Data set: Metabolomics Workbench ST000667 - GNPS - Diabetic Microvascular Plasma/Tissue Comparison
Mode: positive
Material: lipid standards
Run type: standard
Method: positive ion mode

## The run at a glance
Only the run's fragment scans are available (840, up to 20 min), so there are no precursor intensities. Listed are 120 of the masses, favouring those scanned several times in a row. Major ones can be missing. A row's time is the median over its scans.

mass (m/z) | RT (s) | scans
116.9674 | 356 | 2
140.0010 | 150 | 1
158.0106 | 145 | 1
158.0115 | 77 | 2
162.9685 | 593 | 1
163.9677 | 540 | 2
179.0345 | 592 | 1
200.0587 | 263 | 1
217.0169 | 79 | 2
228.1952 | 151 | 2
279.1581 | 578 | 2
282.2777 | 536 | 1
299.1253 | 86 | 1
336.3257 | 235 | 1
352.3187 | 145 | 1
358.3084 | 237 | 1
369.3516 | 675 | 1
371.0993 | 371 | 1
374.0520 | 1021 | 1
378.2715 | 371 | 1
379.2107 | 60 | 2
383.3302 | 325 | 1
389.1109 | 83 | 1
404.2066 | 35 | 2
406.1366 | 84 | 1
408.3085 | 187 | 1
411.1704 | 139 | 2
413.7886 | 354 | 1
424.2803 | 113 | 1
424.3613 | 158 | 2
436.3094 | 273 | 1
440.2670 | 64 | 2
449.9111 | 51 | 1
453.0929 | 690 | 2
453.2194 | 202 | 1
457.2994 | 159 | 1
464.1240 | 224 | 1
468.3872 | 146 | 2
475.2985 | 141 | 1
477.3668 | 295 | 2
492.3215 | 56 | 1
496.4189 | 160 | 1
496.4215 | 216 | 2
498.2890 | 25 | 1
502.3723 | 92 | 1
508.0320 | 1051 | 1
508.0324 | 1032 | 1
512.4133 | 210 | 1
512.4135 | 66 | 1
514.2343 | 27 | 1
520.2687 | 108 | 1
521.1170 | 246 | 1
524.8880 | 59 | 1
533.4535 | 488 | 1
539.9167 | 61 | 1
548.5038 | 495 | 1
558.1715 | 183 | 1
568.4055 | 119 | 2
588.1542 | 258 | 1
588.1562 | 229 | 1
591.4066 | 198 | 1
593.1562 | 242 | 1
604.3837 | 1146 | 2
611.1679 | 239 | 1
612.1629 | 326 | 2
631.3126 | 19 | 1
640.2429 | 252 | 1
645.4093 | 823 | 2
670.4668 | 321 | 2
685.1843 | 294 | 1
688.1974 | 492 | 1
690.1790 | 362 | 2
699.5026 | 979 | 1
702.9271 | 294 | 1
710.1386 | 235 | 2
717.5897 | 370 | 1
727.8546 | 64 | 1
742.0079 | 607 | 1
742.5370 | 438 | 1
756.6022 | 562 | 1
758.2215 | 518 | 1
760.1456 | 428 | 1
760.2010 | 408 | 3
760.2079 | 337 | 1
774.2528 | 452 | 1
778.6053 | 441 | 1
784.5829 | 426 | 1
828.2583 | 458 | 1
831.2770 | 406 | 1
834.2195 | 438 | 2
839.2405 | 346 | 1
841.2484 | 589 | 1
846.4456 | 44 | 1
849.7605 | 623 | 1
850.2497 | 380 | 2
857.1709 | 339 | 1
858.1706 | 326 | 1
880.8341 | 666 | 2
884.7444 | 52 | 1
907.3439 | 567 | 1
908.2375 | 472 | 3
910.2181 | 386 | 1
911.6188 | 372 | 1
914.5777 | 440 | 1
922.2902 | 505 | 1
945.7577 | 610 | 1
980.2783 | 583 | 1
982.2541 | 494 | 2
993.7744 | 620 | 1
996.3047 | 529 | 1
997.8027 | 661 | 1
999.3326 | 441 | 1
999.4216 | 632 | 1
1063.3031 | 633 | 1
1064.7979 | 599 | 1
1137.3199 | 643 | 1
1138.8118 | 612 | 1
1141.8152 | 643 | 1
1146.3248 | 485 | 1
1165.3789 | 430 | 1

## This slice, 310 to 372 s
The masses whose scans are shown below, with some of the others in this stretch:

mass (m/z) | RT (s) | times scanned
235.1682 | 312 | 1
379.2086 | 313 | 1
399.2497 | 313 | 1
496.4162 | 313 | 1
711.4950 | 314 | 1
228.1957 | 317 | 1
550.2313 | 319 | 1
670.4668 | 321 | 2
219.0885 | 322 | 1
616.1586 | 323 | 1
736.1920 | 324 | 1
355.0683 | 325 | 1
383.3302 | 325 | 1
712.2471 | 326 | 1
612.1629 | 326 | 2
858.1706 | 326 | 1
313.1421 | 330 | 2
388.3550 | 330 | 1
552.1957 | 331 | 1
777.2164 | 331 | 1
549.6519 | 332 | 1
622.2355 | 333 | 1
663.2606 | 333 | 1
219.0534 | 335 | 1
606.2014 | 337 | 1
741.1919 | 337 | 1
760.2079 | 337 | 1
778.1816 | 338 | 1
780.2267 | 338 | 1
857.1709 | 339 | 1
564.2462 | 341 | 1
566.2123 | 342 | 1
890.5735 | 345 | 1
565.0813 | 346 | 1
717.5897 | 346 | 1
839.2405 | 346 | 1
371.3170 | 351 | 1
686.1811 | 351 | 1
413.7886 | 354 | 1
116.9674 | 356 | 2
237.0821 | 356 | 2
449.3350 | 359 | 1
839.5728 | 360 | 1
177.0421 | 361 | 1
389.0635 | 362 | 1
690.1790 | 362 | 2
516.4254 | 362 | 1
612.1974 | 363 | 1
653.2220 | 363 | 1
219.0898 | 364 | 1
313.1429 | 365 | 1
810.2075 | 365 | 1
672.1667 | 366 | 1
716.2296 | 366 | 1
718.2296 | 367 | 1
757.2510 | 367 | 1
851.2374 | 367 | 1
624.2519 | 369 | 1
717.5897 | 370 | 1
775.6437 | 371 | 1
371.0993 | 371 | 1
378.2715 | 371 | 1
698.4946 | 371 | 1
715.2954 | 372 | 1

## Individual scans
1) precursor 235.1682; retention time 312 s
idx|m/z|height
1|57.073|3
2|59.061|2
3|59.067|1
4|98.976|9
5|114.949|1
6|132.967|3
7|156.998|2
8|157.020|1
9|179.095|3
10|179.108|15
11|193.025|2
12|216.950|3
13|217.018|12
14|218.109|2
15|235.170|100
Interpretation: The ion is C15H23O2+. This scan alone may not settle the call.

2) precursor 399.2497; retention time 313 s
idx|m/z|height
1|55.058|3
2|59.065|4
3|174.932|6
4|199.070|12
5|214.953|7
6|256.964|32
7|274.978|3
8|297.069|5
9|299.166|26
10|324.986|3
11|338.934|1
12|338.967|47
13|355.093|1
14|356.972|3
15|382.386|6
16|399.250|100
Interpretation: Tentative composition C18H40O7P+.

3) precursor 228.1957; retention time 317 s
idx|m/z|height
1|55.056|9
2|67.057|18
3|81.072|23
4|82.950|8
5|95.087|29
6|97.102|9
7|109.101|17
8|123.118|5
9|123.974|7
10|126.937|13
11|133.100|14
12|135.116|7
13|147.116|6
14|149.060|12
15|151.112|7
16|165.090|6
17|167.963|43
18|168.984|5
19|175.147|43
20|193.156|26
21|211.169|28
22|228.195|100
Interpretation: Mass differences fit NH3 to 211.169. Small ions: 123.118 C9H15+, 109.101 C8H13+, 97.102 C7H13+, 95.087 C7H11+.

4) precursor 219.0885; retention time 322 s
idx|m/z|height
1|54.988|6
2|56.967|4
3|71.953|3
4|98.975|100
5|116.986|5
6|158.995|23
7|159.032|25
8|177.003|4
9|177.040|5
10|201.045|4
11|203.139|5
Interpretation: Reads as metal adduct ion.

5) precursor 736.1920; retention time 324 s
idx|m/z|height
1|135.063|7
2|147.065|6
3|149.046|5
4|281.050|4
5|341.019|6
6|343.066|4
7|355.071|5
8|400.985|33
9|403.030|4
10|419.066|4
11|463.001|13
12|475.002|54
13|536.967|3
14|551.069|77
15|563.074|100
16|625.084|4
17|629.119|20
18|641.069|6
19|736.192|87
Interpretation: Tentative formulas, best first: C29H38NO21+ 0.32.

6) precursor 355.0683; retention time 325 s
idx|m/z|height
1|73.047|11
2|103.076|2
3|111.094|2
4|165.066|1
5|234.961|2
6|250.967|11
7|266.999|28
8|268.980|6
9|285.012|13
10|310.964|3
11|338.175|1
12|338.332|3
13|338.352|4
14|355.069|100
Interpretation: Reads as siloxane background ion.

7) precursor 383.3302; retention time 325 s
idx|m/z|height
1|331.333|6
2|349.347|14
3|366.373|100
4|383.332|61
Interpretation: Tentative composition C27H43O+. This spectrum alone may not be enough to confirm it. Much of the strong signal is not assigned to this ion.

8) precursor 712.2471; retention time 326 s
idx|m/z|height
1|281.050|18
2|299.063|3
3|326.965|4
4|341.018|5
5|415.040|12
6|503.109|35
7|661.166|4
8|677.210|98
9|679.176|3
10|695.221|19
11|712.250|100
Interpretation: Tentative formulas, best first: C32H42NO17+ 0.28; C38H38N3O11+ 0.09. Mass differences fit NH3 to 695.221, H2O + NH3 to 677.210.

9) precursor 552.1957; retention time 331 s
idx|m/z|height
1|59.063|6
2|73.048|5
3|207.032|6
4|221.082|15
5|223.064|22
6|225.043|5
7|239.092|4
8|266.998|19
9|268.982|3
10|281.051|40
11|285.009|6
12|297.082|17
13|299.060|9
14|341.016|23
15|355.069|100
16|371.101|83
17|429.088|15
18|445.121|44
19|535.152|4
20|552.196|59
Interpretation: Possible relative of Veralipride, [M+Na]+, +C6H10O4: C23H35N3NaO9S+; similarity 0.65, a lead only.

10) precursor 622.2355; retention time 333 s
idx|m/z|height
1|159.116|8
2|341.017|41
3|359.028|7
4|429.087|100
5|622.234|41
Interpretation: Reads as siloxane background ion.

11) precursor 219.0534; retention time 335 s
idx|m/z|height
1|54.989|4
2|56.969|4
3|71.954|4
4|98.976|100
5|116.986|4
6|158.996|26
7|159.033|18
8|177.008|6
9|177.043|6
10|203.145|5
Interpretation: Reads as metal adduct ion.

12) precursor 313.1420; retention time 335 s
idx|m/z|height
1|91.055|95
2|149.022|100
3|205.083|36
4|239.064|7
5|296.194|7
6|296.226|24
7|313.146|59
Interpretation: The ion is C19H21O4+. This scan alone may not settle the call.

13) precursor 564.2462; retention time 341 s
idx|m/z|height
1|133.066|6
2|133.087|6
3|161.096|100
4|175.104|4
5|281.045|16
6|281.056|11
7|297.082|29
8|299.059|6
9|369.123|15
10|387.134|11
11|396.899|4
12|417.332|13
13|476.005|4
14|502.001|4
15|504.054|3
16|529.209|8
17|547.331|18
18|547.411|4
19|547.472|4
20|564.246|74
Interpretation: Tentative formulas, best first: C25H42NO11S+ 0.16.

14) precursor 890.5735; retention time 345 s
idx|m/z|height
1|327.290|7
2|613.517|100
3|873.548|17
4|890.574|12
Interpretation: Ion C46H85NO13P+, likely [M+NH4]+ of C46H81O13P; structure open. Likely class: Glycerophospholipids.
Peaks: 890.574 C46H85NO13P+ precursor | 873.548 C46H82O13P+ | 613.517 C40H69O4+ | 327.290 C20H39O3+

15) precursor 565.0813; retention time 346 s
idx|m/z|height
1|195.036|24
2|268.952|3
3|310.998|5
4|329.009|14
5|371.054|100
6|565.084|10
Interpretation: Tentative formulas, best first: C27H22N2O8PS+ 0.12.

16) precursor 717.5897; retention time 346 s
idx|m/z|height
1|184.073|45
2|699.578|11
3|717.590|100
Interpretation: sphingomyelin; SM 35:1;O2; C40H81N2O6P; [M+H]+.
Peaks: 717.590 C40H82N2O6P+ precursor | 699.578 C40H80N2O5P+ | 184.073 C5H15NO4P+

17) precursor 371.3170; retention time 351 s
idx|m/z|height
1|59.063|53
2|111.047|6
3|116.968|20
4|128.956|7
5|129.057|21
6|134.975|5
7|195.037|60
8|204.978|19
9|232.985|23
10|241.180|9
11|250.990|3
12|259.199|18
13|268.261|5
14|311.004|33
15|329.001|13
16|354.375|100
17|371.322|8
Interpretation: Tentative composition C22H43O4+. This spectrum alone may not be enough to confirm it. Much of the strong signal is not assigned to this ion.

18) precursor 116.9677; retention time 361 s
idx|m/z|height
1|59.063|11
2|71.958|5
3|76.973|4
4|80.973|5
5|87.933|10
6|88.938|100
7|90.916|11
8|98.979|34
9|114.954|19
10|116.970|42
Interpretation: Reads as inorganic or metal-containing ion.

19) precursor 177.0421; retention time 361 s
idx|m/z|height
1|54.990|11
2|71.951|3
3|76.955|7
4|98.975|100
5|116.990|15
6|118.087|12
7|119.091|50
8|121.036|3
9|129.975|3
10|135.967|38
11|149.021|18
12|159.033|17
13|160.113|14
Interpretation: Reads as metal adduct ion.

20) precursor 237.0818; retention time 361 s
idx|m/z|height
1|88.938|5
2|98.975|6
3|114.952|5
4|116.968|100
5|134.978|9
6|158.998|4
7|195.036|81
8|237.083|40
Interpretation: Reads as inorganic or metal-containing ion.

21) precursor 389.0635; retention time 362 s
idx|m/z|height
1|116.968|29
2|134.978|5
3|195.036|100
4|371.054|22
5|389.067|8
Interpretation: Possibly a dimer of the ion at 195.036. Mass differences fit H2O to 371.054.

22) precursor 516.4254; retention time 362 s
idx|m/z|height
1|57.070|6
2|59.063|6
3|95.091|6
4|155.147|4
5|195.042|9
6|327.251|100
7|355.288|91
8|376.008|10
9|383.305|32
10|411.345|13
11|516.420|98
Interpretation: Tentative formulas, best first: C29H58NO6+ 0.74. If C29H58NO6+: fragments: 411.345 C25H47O4+, 355.288 C21H39O4+, 327.251 C19H35O4+, 57.070 C4H9+.

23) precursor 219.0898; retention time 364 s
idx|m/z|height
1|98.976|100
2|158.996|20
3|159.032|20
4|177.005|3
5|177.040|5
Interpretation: Reads as metal adduct ion.

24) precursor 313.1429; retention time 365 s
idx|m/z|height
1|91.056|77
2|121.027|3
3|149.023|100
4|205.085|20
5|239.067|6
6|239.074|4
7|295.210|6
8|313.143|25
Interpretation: Likely Benzyl butyl phthalate, CCCCOC(=O)c1ccccc1C(=O)OCc1ccccc1 or a close isomer (C19H20O4, [M+H]+). Likely class: Benzene and substituted derivatives.
Possible structures for C19H20O4 [M+H]+ (probability): Benzyl butyl phthalate, CCCCOC(=O)c1ccccc1C(=O)OCc1ccccc1, p=45% | other, p=55%
Peaks: 313.143 C19H21O4+ precursor | 205.085 C12H13O3+ | 149.023 C8H5O3+ | 91.056 C7H7+

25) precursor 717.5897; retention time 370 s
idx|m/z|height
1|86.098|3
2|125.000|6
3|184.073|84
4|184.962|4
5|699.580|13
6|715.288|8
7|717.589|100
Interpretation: Fragments are those of a sphingomyelin. Mass fits SM 35:1;O2, C40H81N2O6P, as [M+H]+. Sum composition; the individual chains are not resolved.
Peaks: 717.589 C40H82N2O6P+ precursor | 699.580 C40H80N2O5P+ | 184.073 C5H15NO4P+ | 125.000 C2H6O4P+

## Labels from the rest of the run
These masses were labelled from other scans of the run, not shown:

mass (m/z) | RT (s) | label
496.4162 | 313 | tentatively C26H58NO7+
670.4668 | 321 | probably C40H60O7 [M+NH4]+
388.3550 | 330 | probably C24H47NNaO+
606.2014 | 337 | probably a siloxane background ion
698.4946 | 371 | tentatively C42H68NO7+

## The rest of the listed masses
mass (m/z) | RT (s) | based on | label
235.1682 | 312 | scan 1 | probably C15H23O2+
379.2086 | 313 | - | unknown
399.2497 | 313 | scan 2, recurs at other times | tentatively C18H40O7P+ (perhaps background, or a peak's tail)
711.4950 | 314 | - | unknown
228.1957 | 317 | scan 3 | unknown
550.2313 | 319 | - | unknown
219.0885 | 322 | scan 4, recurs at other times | probably a metal adduct ion (perhaps background, or a peak's tail)
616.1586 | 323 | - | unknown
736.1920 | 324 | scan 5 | unknown
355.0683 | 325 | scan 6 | probably a siloxane background ion
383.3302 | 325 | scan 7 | tentatively C27H43O+ (the spectrum may be mixed)
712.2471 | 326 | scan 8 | unknown
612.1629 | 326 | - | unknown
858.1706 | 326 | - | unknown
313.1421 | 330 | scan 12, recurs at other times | probably C19H21O4+ (perhaps background, or a peak's tail)
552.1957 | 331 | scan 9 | unknown
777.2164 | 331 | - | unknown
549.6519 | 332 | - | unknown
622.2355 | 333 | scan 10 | probably a siloxane background ion
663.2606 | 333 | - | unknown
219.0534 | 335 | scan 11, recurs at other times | probably a metal adduct ion (perhaps background, or a peak's tail)
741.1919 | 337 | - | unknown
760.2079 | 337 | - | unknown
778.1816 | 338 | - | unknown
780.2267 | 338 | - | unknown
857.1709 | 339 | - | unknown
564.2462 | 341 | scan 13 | unknown
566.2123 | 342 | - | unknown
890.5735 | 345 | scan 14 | probably C46H81O13P [M+NH4]+
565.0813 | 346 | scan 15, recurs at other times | unknown (perhaps background, or a peak's tail)
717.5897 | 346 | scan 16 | SM 35:1;O2, C40H81N2O6P [M+H]+
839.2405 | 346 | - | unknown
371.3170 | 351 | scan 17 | tentatively C22H43O4+ (the spectrum may be mixed)
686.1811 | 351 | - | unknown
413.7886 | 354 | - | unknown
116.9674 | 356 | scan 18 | probably an inorganic or metal-containing ion
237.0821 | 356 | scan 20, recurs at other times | probably an inorganic or metal-containing ion (perhaps background, or a peak's tail)
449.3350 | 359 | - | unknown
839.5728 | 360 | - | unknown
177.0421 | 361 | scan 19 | probably a metal adduct ion
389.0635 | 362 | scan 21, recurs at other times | unknown (perhaps background, or a peak's tail)
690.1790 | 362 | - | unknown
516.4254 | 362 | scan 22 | unknown
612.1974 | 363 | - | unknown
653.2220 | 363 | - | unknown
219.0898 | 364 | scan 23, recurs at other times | probably a metal adduct ion (perhaps background, or a peak's tail)
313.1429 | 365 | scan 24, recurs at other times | likely Benzyl butyl phthalate or an isomer, C19H20O4 [M+H]+, usually a lab contaminant (perhaps background, or a peak's tail)
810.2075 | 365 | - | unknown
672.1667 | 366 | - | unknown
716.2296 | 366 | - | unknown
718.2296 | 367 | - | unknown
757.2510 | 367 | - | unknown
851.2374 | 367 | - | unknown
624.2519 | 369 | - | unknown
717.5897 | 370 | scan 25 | SM 35:1;O2, C40H81N2O6P [M+H]+
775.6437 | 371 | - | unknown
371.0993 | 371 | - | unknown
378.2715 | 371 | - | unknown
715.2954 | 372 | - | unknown